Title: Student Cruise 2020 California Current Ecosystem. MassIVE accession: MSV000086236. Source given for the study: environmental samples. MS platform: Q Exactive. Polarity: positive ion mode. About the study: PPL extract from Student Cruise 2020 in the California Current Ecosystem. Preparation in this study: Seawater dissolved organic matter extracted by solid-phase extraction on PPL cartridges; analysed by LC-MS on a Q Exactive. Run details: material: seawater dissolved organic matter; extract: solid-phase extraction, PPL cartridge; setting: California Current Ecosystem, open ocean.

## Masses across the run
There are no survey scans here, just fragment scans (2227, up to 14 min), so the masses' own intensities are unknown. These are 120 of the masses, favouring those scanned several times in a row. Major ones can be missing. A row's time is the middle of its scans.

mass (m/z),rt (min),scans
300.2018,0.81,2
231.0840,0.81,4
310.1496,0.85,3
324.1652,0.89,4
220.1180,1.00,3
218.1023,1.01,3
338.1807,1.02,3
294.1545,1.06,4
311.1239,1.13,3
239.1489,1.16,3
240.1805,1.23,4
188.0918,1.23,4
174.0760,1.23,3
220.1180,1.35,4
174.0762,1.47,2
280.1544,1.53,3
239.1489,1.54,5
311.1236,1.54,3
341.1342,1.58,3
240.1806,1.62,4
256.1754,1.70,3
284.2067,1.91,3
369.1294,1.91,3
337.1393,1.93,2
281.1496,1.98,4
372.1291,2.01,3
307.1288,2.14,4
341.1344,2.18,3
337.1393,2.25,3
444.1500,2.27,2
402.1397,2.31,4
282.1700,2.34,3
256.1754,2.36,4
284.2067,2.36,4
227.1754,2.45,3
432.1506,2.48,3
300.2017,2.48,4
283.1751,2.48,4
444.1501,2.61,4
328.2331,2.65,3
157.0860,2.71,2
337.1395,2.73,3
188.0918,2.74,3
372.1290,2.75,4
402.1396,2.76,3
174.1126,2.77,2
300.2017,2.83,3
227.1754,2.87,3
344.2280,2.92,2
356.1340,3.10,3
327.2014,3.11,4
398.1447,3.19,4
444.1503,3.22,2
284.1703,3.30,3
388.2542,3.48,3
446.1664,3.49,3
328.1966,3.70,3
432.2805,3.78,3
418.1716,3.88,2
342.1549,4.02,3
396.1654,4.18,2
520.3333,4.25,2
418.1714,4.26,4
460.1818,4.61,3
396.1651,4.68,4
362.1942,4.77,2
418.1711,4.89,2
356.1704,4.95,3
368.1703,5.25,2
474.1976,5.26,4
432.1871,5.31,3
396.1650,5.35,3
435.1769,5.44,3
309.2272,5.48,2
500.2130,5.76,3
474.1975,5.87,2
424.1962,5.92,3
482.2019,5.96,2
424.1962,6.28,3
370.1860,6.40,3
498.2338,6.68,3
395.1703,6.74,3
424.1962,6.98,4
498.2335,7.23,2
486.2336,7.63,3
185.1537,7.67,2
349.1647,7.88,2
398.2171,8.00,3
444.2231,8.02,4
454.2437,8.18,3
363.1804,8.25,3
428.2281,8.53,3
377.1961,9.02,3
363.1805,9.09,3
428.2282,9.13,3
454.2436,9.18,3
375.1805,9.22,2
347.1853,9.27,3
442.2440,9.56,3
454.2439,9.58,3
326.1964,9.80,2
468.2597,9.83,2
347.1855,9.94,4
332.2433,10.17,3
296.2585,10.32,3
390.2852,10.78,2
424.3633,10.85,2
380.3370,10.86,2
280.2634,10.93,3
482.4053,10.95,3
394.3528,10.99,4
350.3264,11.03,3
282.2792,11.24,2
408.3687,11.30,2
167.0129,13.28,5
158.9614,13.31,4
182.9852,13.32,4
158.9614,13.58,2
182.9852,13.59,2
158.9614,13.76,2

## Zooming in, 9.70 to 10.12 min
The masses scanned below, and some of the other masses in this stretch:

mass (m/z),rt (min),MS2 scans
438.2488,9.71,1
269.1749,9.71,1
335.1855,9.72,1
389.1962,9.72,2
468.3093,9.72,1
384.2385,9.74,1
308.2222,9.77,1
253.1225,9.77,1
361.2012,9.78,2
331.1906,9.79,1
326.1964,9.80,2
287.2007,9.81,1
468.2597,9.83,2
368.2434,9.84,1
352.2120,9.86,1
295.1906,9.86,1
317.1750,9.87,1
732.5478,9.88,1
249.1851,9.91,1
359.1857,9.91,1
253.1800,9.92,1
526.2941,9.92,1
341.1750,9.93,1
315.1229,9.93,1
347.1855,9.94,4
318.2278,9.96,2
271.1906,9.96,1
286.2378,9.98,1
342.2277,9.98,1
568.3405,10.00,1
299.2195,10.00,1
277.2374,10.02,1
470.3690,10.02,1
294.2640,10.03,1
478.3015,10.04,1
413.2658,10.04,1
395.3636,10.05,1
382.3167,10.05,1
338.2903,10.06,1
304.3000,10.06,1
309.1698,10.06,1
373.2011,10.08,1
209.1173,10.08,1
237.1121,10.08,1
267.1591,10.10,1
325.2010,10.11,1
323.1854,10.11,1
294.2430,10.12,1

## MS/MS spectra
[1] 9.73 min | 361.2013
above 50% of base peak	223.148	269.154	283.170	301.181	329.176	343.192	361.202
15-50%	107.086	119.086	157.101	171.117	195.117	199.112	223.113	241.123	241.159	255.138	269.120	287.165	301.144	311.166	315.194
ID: The ion is C21H29O5+. (p = 1.00).
Peaks:
- 107.086 C8H11+
- 119.086 C9H11+
- 157.101 C12H13+
- 171.117 C13H15+ (C8H14O5 lost)
- 195.117 C15H15+ (C6H14O5 lost)
- 199.112 C14H15O+ (C7H14O4 lost)
- 223.148 C17H19+ (C4H10O5 lost)
- 241.123 C16H17O2+ (C5H12O3 lost)
- 241.159 C17H21O+ (C4H8O4 lost)
- 255.138 C17H19O2+ (C4H10O3 lost)
- 283.170 C19H23O2+ (C2H6O3 lost)
- 287.165 C18H23O3+ (C3H6O2 lost)
- 301.144 C18H21O4+ (C3H8O lost)
- 301.181 C19H25O3+ (C2H4O2 lost)
- 311.166 C20H23O3+
- 329.176 C20H25O4+ (CH4O lost)
- 343.192 C21H27O4+ (H2O lost)
- 361.202 precursor

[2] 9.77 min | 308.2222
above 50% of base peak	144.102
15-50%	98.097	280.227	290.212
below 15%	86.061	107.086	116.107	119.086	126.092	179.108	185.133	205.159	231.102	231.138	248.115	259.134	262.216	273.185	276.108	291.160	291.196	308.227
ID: The ion is C18H30NO3+. (p = 1.00).
Peaks:
- 107.086 C8H11+
- 119.086 C9H11+ (C9H19NO3 lost)
- 179.108 C11H15O2+ (C7H15NO lost)
- 205.159 C14H21O+ (C4H9NO2 lost)
- 231.138 C15H19O2+
- 280.227 C17H30NO2+ (CO lost)
- 290.212 C18H28NO2+ (H2O lost)
- 291.196 C18H27O3+ (NH3 lost)
- 308.227 precursor

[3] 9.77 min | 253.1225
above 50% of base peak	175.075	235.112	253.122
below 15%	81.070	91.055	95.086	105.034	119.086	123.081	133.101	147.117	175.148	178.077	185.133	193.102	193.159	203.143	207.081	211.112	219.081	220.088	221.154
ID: C17H17O2+; most likely C17H16O2 as [M+H]+. No structure assigned. (p = 0.98).
Peaks:
- 105.034 C7H5O+ (C10H12O lost)
- 175.075 C11H11O2+ (C6H6 lost)
- 207.081 C15H11O+ (C2H6O lost)
- 235.112 C17H15O+ (H2O lost)
- 253.122 precursor

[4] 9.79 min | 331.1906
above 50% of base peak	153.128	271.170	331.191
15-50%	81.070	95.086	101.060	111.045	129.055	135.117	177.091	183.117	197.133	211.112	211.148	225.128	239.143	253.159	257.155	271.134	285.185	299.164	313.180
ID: The ion is C20H27O4+. (p = 1.00).
Peaks:
- 81.070 C6H9+
- 95.086 C7H11+
- 101.060 C5H9O2+
- 111.045 C6H7O2+
- 129.055 C6H9O3+
- 135.117 C10H15+ (C10H12O4 lost)
- 153.128 C10H17O+ (C10H10O3 lost)
- 177.091 C11H13O2+ (C9H14O2 lost)
- 183.117 C14H15+ (C6H12O4 lost)
- 197.133 C15H17+ (C5H10O4 lost)
- 211.112 C15H15O+ (C5H12O3 lost)
- 225.128 C16H17O+ (C4H10O3 lost)
- 253.159 C18H21O+ (C2H6O3 lost)
- 257.155 C17H21O2+ (C3H6O2 lost)
- 271.134 C17H19O3+ (C3H8O lost)
- 271.170 C18H23O2+ (C2H4O2 lost)
- 285.185 C19H25O2+ (CH2O2 lost)
- 331.191 precursor

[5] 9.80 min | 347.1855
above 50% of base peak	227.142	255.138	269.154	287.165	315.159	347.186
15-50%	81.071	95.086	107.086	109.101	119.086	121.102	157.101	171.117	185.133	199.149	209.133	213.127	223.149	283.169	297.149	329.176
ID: The ion is C20H27O5+. (p = 1.00).
Peaks:
- 81.071 C6H9+
- 95.086 C7H11+
- 107.086 C8H11+
- 109.101 C8H13+
- 119.086 C9H11+
- 121.102 C9H13+
- 157.101 C12H13+ (C8H14O5 lost)
- 171.117 C13H15+ (C7H12O5 lost)
- 185.133 C14H17+ (C6H10O5 lost)
- 199.149 C15H19+ (C5H8O5 lost)
- 209.133 C16H17+ (C4H10O5 lost)
- 223.149 C17H19+ (C3H8O5 lost)
- 255.138 C17H19O2+ (C3H8O3 lost)
- 269.154 C18H21O2+ (C2H6O3 lost)
- 287.165 C18H23O3+ (C2H4O2 lost)
- 297.149 C19H21O3+
- 315.159 C19H23O4+ (CH4O lost)
- 329.176 C20H25O4+ (H2O lost)
- 347.186 precursor

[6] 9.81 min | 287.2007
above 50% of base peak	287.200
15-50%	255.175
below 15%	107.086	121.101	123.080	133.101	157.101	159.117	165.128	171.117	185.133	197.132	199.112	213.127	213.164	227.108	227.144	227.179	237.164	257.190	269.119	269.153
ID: The ion is C19H27O2+. (p = 1.00).
Peaks:
- 107.086 C8H11+ (C11H16O2 lost)
- 121.101 C9H13+ (C10H14O2 lost)
- 123.080 C8H11O+ (C11H16O lost)
- 133.101 C10H13+ (C9H14O2 lost)
- 157.101 C12H13+ (C7H14O2 lost)
- 159.117 C12H15+ (C7H12O2 lost)
- 165.128 C11H17O+ (C8H10O lost)
- 171.117 C13H15+ (C6H12O2 lost)
- 185.133 C14H17+ (C5H10O2 lost)
- 199.112 C14H15O+ (C5H12O lost)
- 213.127 C15H17O+ (C4H10O lost)
- 213.164 C16H21+ (C3H6O2 lost)
- 227.144 C16H19O+ (C3H8O lost)
- 237.164 C18H21+
- 255.175 C18H23O+ (CH4O lost)
- 257.190 C18H25O+ (CH2O lost)
- 287.200 precursor

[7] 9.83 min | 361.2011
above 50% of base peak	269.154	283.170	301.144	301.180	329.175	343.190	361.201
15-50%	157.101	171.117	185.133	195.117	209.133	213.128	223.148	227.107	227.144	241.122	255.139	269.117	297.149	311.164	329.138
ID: The ion is C21H29O5+. (p = 0.99).
Peaks:
- 157.101 C12H13+
- 171.117 C13H15+ (C8H14O5 lost)
- 185.133 C14H17+ (C7H12O5 lost)
- 209.133 C16H17+ (C5H12O5 lost)
- 213.128 C15H17O+ (C6H12O4 lost)
- 227.107 C15H15O2+ (C6H14O3 lost)
- 227.144 C16H19O+ (C5H10O4 lost)
- 241.122 C16H17O2+ (C5H12O3 lost)
- 255.139 C17H19O2+ (C4H10O3 lost)
- 269.154 C18H21O2+ (C3H8O3 lost)
- 283.170 C19H23O2+ (C2H6O3 lost)
- 301.144 C18H21O4+ (C3H8O lost)
- 301.180 C19H25O3+ (C2H4O2 lost)
- 329.175 C20H25O4+ (CH4O lost)
- 361.201 precursor

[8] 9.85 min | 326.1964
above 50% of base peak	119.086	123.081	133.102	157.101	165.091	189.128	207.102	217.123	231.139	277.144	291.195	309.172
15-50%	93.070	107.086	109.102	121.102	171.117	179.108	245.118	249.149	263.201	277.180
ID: The ion is C17H28NO5+. (p = 0.97).
Peaks:
- 93.070 C7H9+
- 107.086 C8H11+
- 109.102 C8H13+
- 119.086 C9H11+
- 121.102 C9H13+
- 123.081 C8H11O+
- 133.102 C10H13+ (C7H15NO5 lost)
- 157.101 C12H13+
- 165.091 C10H13O2+ (C7H15NO3 lost)
- 171.117 C13H15+
- 179.108 C11H15O2+ (C6H13NO3 lost)
- 189.128 C13H17O+ (C4H11NO4 lost)
- 207.102 C12H15O3+ (C5H13NO2 lost)
- 217.123 C14H17O2+
- 231.139 C15H19O2+
- 245.118 C15H17O3+
- 249.149 C15H21O3+ (C2H7NO2 lost)
- 277.144 C16H21O4+

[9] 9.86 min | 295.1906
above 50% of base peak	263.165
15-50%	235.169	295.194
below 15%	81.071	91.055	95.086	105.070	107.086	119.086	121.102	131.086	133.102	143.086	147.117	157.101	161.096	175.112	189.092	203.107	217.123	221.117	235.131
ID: The ion is C17H27O4+. (p = 1.00).
Peaks:
- 81.071 C6H9+
- 91.055 C7H7+
- 95.086 C7H11+
- 105.070 C8H9+ (C9H18O4 lost)
- 107.086 C8H11+ (C9H16O4 lost)
- 119.086 C9H11+ (C8H16O4 lost)
- 121.102 C9H13+ (C8H14O4 lost)
- 131.086 C10H11+ (C7H16O4 lost)
- 133.102 C10H13+ (C7H14O4 lost)
- 143.086 C11H11+
- 147.117 C11H15+ (C6H12O4 lost)
- 157.101 C12H13+
- 161.096 C11H13O+ (C6H14O3 lost)
- 175.112 C12H15O+ (C5H12O3 lost)
- 217.123 C14H17O2+
- 263.165 C16H23O3+ (CH4O lost)
- 295.194 precursor

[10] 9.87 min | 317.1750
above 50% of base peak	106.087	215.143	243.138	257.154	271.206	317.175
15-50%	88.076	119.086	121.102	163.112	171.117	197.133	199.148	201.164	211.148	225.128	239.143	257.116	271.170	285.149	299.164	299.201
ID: The ion is C19H25O4+. (p = 1.00).
Peaks:
- 119.086 C9H11+ (C10H14O4 lost)
- 121.102 C9H13+ (C10H12O4 lost)
- 163.112 C11H15O+ (C8H10O3 lost)
- 171.117 C13H15+ (C6H10O4 lost)
- 197.133 C15H17+ (C4H8O4 lost)
- 199.148 C15H19+ (C4H6O4 lost)
- 201.164 C15H21+ (C4H4O4 lost)
- 211.148 C16H19+ (C3H6O4 lost)
- 215.143 C15H19O+ (C4H6O3 lost)
- 225.128 C16H17O+ (C3H8O3 lost)
- 243.138 C16H19O2+ (C3H6O2 lost)
- 257.154 C17H21O2+ (C2H4O2 lost)
- 271.170 C18H23O2+ (CH2O2 lost)
- 285.149 C18H21O3+ (CH4O lost)
- 299.164 C19H23O3+ (H2O lost)
- 317.175 precursor

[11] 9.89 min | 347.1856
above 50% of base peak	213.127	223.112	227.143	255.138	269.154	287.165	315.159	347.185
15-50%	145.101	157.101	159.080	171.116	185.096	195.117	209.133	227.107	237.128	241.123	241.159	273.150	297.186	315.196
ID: The ion is C20H27O5+. (p = 1.00).
Peaks:
- 145.101 C11H13+
- 157.101 C12H13+ (C8H14O5 lost)
- 159.080 C11H11O+ (C9H16O4 lost)
- 185.096 C13H13O+ (C7H14O4 lost)
- 195.117 C15H15+ (C5H12O5 lost)
- 209.133 C16H17+ (C4H10O5 lost)
- 227.107 C15H15O2+ (C5H12O3 lost)
- 237.128 C17H17O+
- 241.123 C16H17O2+ (C4H10O3 lost)
- 241.159 C17H21O+ (C3H6O4 lost)
- 269.154 C18H21O2+ (C2H6O3 lost)
- 273.150 C17H21O3+ (C3H6O2 lost)
- 287.165 C18H23O3+ (C2H4O2 lost)
- 315.159 C19H23O4+ (CH4O lost)
- 347.185 precursor

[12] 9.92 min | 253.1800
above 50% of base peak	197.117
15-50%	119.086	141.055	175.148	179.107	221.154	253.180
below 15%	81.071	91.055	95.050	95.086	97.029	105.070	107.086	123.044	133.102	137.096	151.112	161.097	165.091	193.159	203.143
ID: The ion is C15H25O3+. (p = 1.00).
Peaks:
- 81.071 C6H9+ (C9H16O3 lost)
- 91.055 C7H7+ (C8H18O3 lost)
- 95.050 C6H7O+ (C9H18O2 lost)
- 95.086 C7H11+ (C8H14O3 lost)
- 97.029 C5H5O2+ (C10H20O lost)
- 105.070 C8H9+ (C7H16O3 lost)
- 107.086 C8H11+ (C7H14O3 lost)
- 119.086 C9H11+ (C6H14O3 lost)
- 123.044 C7H7O2+ (C8H18O lost)
- 133.102 C10H13+ (C5H12O3 lost)
- 137.096 C9H13O+ (C6H12O2 lost)
- 141.055 C7H9O3+ (C8H16 lost)
- 151.112 C10H15O+ (C5H10O2 lost)
- 165.091 C10H13O2+ (C5H12O lost)
- 175.148 C13H19+ (C2H6O3 lost)
- 179.107 C11H15O2+ (C4H10O lost)
- 193.159 C13H21O+ (C2H4O2 lost)
- 197.117 C11H17O3+ (C4H8 lost)
- 203.143 C14H19O+
- 221.154 C14H21O2+ (CH4O lost)
- 253.180 precursor

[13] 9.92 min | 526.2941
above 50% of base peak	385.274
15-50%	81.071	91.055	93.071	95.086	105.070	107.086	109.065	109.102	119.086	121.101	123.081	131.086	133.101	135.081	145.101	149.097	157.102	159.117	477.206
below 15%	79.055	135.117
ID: Fragments are those of a lysophosphatidylethanolamine. Mass fits LPE 22:6, C27H44NO7P, as [M+H]+.
Peaks:
- 79.055 C6H7+
- 81.071 C6H9+
- 91.055 C7H7+
- 93.071 C7H9+
- 95.086 C7H11+
- 105.070 C8H9+
- 107.086 C8H11+
- 109.065 C7H9O+
- 109.102 C8H13+
- 119.086 C9H11+
- 121.101 C9H13+
- 123.081 C8H11O+
- 131.086 C10H11+
- 133.101 C10H13+
- 135.081 C9H11O+
- 135.117 C10H15+
- 145.101 C11H13+
- 149.097 C10H13O+
- 157.102 C12H13+
- 159.117 C12H15+

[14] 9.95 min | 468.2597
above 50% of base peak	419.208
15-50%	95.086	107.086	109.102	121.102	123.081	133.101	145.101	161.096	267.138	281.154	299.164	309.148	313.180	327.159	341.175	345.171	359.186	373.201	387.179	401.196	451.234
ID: C24H38NO8+; most likely C24H34O8 as [M+NH4]+. No structure assigned. (p = 0.94).
Peaks:
- 95.086 C7H11+
- 107.086 C8H11+
- 109.102 C8H13+
- 121.102 C9H13+
- 123.081 C8H11O+
- 133.101 C10H13+
- 145.101 C11H13+
- 161.096 C11H13O+
- 359.186 C21H27O5+
- 373.201 C22H29O5+
- 419.208 C23H31O7+
- 451.234 C24H35O8+ (NH3 lost)

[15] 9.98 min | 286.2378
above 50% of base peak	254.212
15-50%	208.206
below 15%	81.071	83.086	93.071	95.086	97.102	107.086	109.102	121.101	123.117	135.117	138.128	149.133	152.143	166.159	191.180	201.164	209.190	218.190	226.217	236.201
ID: C16H32NO3+; most likely C16H31NO3 as [M+H]+. No structure assigned. (p = 0.99).
Peaks:
- 81.071 C6H9+
- 83.086 C6H11+
- 95.086 C7H11+ (C9H21NO3 lost)
- 97.102 C7H13+ (C9H19NO3 lost)
- 107.086 C8H11+
- 109.102 C8H13+ (C8H19NO3 lost)
- 121.101 C9H13+
- 135.117 C10H15+
- 138.128 C9H16N+ (C7H16O3 lost)
- 152.143 C10H18N+ (C6H14O3 lost)
- 191.180 C14H23+
- 208.206 C14H26N+ (C2H6O3 lost)
- 209.190 C14H25O+ (C2H7NO2 lost)
- 236.201 C15H26NO+
- 254.212 C15H28NO2+ (CH4O lost)

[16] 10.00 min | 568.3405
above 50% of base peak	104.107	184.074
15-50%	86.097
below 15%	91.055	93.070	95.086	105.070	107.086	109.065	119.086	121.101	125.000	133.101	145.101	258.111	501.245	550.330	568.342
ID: lysophosphatidylcholine; LPC 22:6; C30H50NO7P; [M+H]+.
Peaks:
- 86.097 C5H12N+
- 104.107 C5H14NO+
- 125.000 C2H6O4P+
- 184.074 C5H15NO4P+
- 568.342 precursor

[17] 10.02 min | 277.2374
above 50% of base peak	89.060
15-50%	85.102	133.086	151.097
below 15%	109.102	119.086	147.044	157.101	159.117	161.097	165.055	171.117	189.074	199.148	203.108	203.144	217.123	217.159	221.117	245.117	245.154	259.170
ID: [M+H]+ of C15H32O4; best candidate, uncertain: 2-[2-(2-nonoxyethoxy)ethoxy]ethanol, CCCCCCCCCOCCOCCOCCO. (p = 0.57). Likely class: Organooxygen compounds.
Structure candidates for C15H32O4 [M+H]+, most likely first:
- 2-[2-(2-nonoxyethoxy)ethoxy]ethanol, CCCCCCCCCOCCOCCOCCO: 57%
- something else: 43%
Peaks:
- 85.102 C6H13+ (C9H20O4 lost)
- 151.097 C6H15O4+ (C9H18 lost)

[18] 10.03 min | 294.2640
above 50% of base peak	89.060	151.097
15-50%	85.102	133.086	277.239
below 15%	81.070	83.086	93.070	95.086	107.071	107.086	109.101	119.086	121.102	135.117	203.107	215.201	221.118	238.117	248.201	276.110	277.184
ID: Appears at about the same time as scan 17, and together they fit one molecule, C15H32O4, as [M+H]+ there and [M+NH4]+ here. That would make the ion C15H36NO4+.
Structure candidates for C15H32O4 [M+NH4]+, most likely first:
- 2-[2-(2-nonoxyethoxy)ethoxy]ethanol, CCCCCCCCCOCCOCCOCCO: 45%
- 2-[2-[2-(7-methyloctoxy)ethoxy]ethoxy]ethanol, CC(C)CCCCCCOCCOCCOCCO: 4%
- something else: 51%
Peaks:
- 85.102 C6H13+
- 107.071 C4H11O3+ (C11H25NO lost)
- 151.097 C6H15O4+ (C9H21N lost)
- 277.239 C15H33O4+ (NH3 lost)

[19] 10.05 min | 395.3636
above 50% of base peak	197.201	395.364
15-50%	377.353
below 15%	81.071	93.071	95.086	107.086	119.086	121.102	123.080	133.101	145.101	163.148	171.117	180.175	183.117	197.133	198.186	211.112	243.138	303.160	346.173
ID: Ion formula probably C24H47N2O2+. (p = 0.78).
Peaks:
- 81.071 C6H9+
- 93.071 C7H9+
- 95.086 C7H11+
- 107.086 C8H11+
- 121.102 C9H13+
- 145.101 C11H13+
- 180.175 C12H22N+
- 197.201 C12H25N2+ (C12H22O2 lost)
- 198.186 C12H24NO+ (C12H23NO lost)
- 377.353 C24H45N2O+ (H2O lost)
- 395.364 precursor

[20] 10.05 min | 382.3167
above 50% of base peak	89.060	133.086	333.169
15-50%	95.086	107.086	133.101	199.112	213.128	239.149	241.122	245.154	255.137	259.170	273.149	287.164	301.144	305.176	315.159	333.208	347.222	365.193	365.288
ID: C19H44NO6+; most likely C19H40O6 as [M+NH4]+. No structure assigned. Some main peaks are unassigned, so the spectrum may be mixed.

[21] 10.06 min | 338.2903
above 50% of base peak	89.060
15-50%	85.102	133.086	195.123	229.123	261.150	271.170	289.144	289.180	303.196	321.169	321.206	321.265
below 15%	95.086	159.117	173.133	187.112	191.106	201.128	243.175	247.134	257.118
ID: The ion is C17H40NO5+. A better scan would help confirm this.

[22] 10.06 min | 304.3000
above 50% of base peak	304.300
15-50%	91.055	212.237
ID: Benzododecinium, CCCCCCCCCCCC[N+](C)(C)Cc1ccccc1 or a close isomer (C21H38N, [M]+). (p = 0.97). Likely class: Benzene and substituted derivatives.
Peaks:
- 91.055 C7H7+
- 212.237 C14H30N+ (C7H8 lost)
- 304.300 precursor

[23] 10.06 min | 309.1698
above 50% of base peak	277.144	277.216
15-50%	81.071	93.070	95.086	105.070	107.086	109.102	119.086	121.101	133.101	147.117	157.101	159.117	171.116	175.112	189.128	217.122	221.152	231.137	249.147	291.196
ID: The ion is C17H25O5+. (p = 0.99).
Peaks:
- 81.071 C6H9+
- 93.070 C7H9+
- 95.086 C7H11+
- 105.070 C8H9+
- 107.086 C8H11+
- 109.102 C8H13+
- 119.086 C9H11+ (C8H14O5 lost)
- 121.101 C9H13+ (C8H12O5 lost)
- 133.101 C10H13+ (C7H12O5 lost)
- 147.117 C11H15+ (C6H10O5 lost)
- 157.101 C12H13+ (C5H12O5 lost)
- 159.117 C12H15+ (C5H10O5 lost)
- 175.112 C12H15O+ (C5H10O4 lost)
- 189.128 C13H17O+ (C4H8O4 lost)
- 277.144 C16H21O4+ (CH4O lost)

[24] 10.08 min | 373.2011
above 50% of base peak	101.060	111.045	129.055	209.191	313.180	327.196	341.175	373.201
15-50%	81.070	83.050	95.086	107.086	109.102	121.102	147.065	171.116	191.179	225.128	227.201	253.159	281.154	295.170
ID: The ion is C22H29O5+. (p = 1.00).
Peaks:
- 81.070 C6H9+
- 83.050 C5H7O+
- 95.086 C7H11+
- 101.060 C5H9O2+
- 107.086 C8H11+
- 109.102 C8H13+
- 111.045 C6H7O2+
- 121.102 C9H13+
- 129.055 C6H9O3+
- 147.065 C6H11O4+
- 209.191 C14H25O+ (C8H4O4 lost)
- 225.128 C16H17O+ (C6H12O4 lost)
- 253.159 C18H21O+ (C4H8O4 lost)
- 295.170 C20H23O2+ (C2H6O3 lost)
- 327.196 C21H27O3+ (CH2O2 lost)
- 373.201 precursor

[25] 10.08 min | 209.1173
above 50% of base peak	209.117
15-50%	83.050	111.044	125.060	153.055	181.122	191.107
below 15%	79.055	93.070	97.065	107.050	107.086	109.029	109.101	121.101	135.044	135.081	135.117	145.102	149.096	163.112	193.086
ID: The ion is C12H17O3+. (p = 1.00).
Peaks:
- 79.055 C6H7+ (C6H10O3 lost)
- 83.050 C5H7O+ (C7H10O2 lost)
- 93.070 C7H9+ (C5H8O3 lost)
- 97.065 C6H9O+ (C6H8O2 lost)
- 107.050 C7H7O+ (C5H10O2 lost)
- 107.086 C8H11+ (C4H6O3 lost)
- 109.029 C6H5O2+ (C6H12O lost)
- 109.101 C8H13+ (C4H4O3 lost)
- 111.044 C6H7O2+ (C6H10O lost)
- 121.101 C9H13+ (C3H4O3 lost)
- 125.060 C7H9O2+ (C5H8O lost)
- 135.044 C8H7O2+ (C4H10O lost)
- 135.081 C9H11O+ (C3H6O2 lost)
- 135.117 C10H15+ (C2H2O3 lost)
- 145.102 C11H13+ (CH2O2 + H2O lost)
- 149.096 C10H13O+ (C2H4O2 lost)
- 153.055 C8H9O3+ (C4H8 lost)
- 163.112 C11H15O+ (CH2O2 lost)
- 181.122 C11H17O2+ (CO lost)
- 191.107 C12H15O2+ (H2O lost)
- 193.086 C11H13O3+ (CH4 lost)
- 209.117 precursor

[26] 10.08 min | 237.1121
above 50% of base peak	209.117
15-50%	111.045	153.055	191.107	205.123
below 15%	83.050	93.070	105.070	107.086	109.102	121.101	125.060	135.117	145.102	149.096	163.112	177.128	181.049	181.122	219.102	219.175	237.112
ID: The ion is C13H17O4+. (p = 0.99).
Structure candidates for C13H16O4 [M+H]+, most likely first:
- CC1(C)CC(=O)C2=C(C1)OC1OC(=O)CC21C: 11%
- CC1(C)CC(=O)C2=C(C1)OC1(CCC(=O)O1)C2: 6%
- something else: 83%
Peaks:
- 83.050 C5H7O+ (C8H10O3 lost)
- 93.070 C7H9+ (C6H8O4 lost)
- 105.070 C8H9+ (C5H8O4 lost)
- 107.086 C8H11+ (C5H6O4 lost)
- 109.102 C8H13+ (C5H4O4 lost)
- 111.045 C6H7O2+ (C7H10O2 lost)
- 121.101 C9H13+ (C4H4O4 lost)
- 125.060 C7H9O2+ (C6H8O2 lost)
- 135.117 C10H15+ (C3H2O4 lost)
- 145.102 C11H13+ (C2H4O4 lost)
- 149.096 C10H13O+ (C3H4O3 lost)
- 153.055 C8H9O3+ (C5H8O lost)
- 163.112 C11H15O+ (C2H2O3 lost)
- 181.049 C9H9O4+ (C4H8 lost)
- 181.122 C11H17O2+ (C2O2 lost)
- 191.107 C12H15O2+ (CH2O2 lost)
- 209.117 C12H17O3+ (CO lost)
- 219.102 C13H15O3+ (H2O lost)
- 237.112 precursor

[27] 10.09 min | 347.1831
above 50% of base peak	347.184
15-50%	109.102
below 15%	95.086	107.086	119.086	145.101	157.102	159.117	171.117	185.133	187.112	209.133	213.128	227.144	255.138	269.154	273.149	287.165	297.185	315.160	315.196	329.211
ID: C18H28NaO5+; most likely C18H28O5 as [M+Na]+. No structure assigned. A better scan would help confirm this. (p = 0.83).
Peaks:
- 95.086 C7H11+
- 107.086 C8H11+
- 109.102 C8H13+
- 119.086 C9H11+
- 145.101 C11H13+
- 157.102 C12H13+
- 159.117 C12H15+ (C6H13NaO5 lost)
- 171.117 C13H15+
- 185.133 C14H17+
- 187.112 C13H15O+
- 209.133 C16H17+
- 213.128 C15H17O+
- 227.144 C16H19O+
- 255.138 C17H19O2+
- 269.154 C18H21O2+
- 273.149 C17H21O3+
- 287.165 C18H23O3+
- 347.184 precursor

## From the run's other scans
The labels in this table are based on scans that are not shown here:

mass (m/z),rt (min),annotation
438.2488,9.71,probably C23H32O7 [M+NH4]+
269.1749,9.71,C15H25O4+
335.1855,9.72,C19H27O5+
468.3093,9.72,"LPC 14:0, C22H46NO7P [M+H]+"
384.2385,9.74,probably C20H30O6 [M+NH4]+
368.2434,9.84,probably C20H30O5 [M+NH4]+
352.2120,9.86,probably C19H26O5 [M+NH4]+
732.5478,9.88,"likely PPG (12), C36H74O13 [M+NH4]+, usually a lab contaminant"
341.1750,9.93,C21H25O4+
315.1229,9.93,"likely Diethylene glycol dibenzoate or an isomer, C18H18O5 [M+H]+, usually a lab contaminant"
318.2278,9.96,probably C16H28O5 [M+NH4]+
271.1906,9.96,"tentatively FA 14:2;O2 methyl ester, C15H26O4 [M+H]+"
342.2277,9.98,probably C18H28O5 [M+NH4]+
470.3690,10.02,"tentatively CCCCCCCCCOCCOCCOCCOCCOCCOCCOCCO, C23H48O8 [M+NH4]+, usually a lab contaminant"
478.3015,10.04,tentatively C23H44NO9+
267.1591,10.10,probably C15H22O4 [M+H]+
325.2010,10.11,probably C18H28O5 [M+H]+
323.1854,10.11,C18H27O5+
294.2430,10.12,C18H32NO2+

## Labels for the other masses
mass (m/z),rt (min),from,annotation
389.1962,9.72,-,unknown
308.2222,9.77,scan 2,C18H30NO3+
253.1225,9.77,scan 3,probably C17H16O2 [M+H]+
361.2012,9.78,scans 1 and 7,C21H29O5+
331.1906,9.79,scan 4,C20H27O4+
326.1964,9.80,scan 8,C17H28NO5+
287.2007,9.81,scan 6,C19H27O2+
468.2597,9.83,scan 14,probably C24H34O8 [M+NH4]+
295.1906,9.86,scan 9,C17H27O4+
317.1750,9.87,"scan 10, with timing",probably [M+H-H2O]+ of the molecule that gives 352.2120 (C19H26O5)
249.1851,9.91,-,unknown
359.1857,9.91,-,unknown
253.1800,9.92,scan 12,C15H25O3+
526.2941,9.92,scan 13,"LPE 22:6, C27H44NO7P [M+H]+"
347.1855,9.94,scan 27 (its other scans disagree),probably C18H28O5 [M+Na]+
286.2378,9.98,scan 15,probably C16H31NO3 [M+H]+
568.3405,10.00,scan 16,"LPC 22:6, C30H50NO7P [M+H]+"
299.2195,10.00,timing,"probably [M+Na]+ of the molecule that gives 277.2374 (tentatively 2-[2-(2-nonoxyethoxy)ethoxy]ethanol), usually a lab contaminant"
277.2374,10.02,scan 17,"tentatively 2-[2-(2-nonoxyethoxy)ethoxy]ethanol, C15H32O4 [M+H]+, usually a lab contaminant"
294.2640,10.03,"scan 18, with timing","probably [M+NH4]+ of the molecule that gives 277.2374 (tentatively 2-[2-(2-nonoxyethoxy)ethoxy]ethanol), usually a lab contaminant"
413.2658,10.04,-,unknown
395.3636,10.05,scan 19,tentatively C24H47N2O2+
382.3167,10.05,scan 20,probably C19H40O6 [M+NH4]+ (the spectrum may be mixed)
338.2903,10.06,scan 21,probably C17H40NO5+
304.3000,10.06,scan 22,"Benzododecinium or an isomer, C21H38N [M]+, usually a lab contaminant"
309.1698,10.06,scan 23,C17H25O5+
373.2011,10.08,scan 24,C22H29O5+
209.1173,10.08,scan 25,C12H17O3+
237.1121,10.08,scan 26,C13H17O4+

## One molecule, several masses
- At 9.86 min, 2 masses probably come from one molecule, C19H26O5: 352.2120 [M+NH4]+ and 317.1750 [M+H-H2O]+.
- At 10.02 min, 3 masses probably come from one molecule, tentatively 2-[2-(2-nonoxyethoxy)ethoxy]ethanol (C15H32O4), usually a lab contaminant: 277.2374 [M+H]+, 299.2195 [M+Na]+ and 294.2640 [M+NH4]+.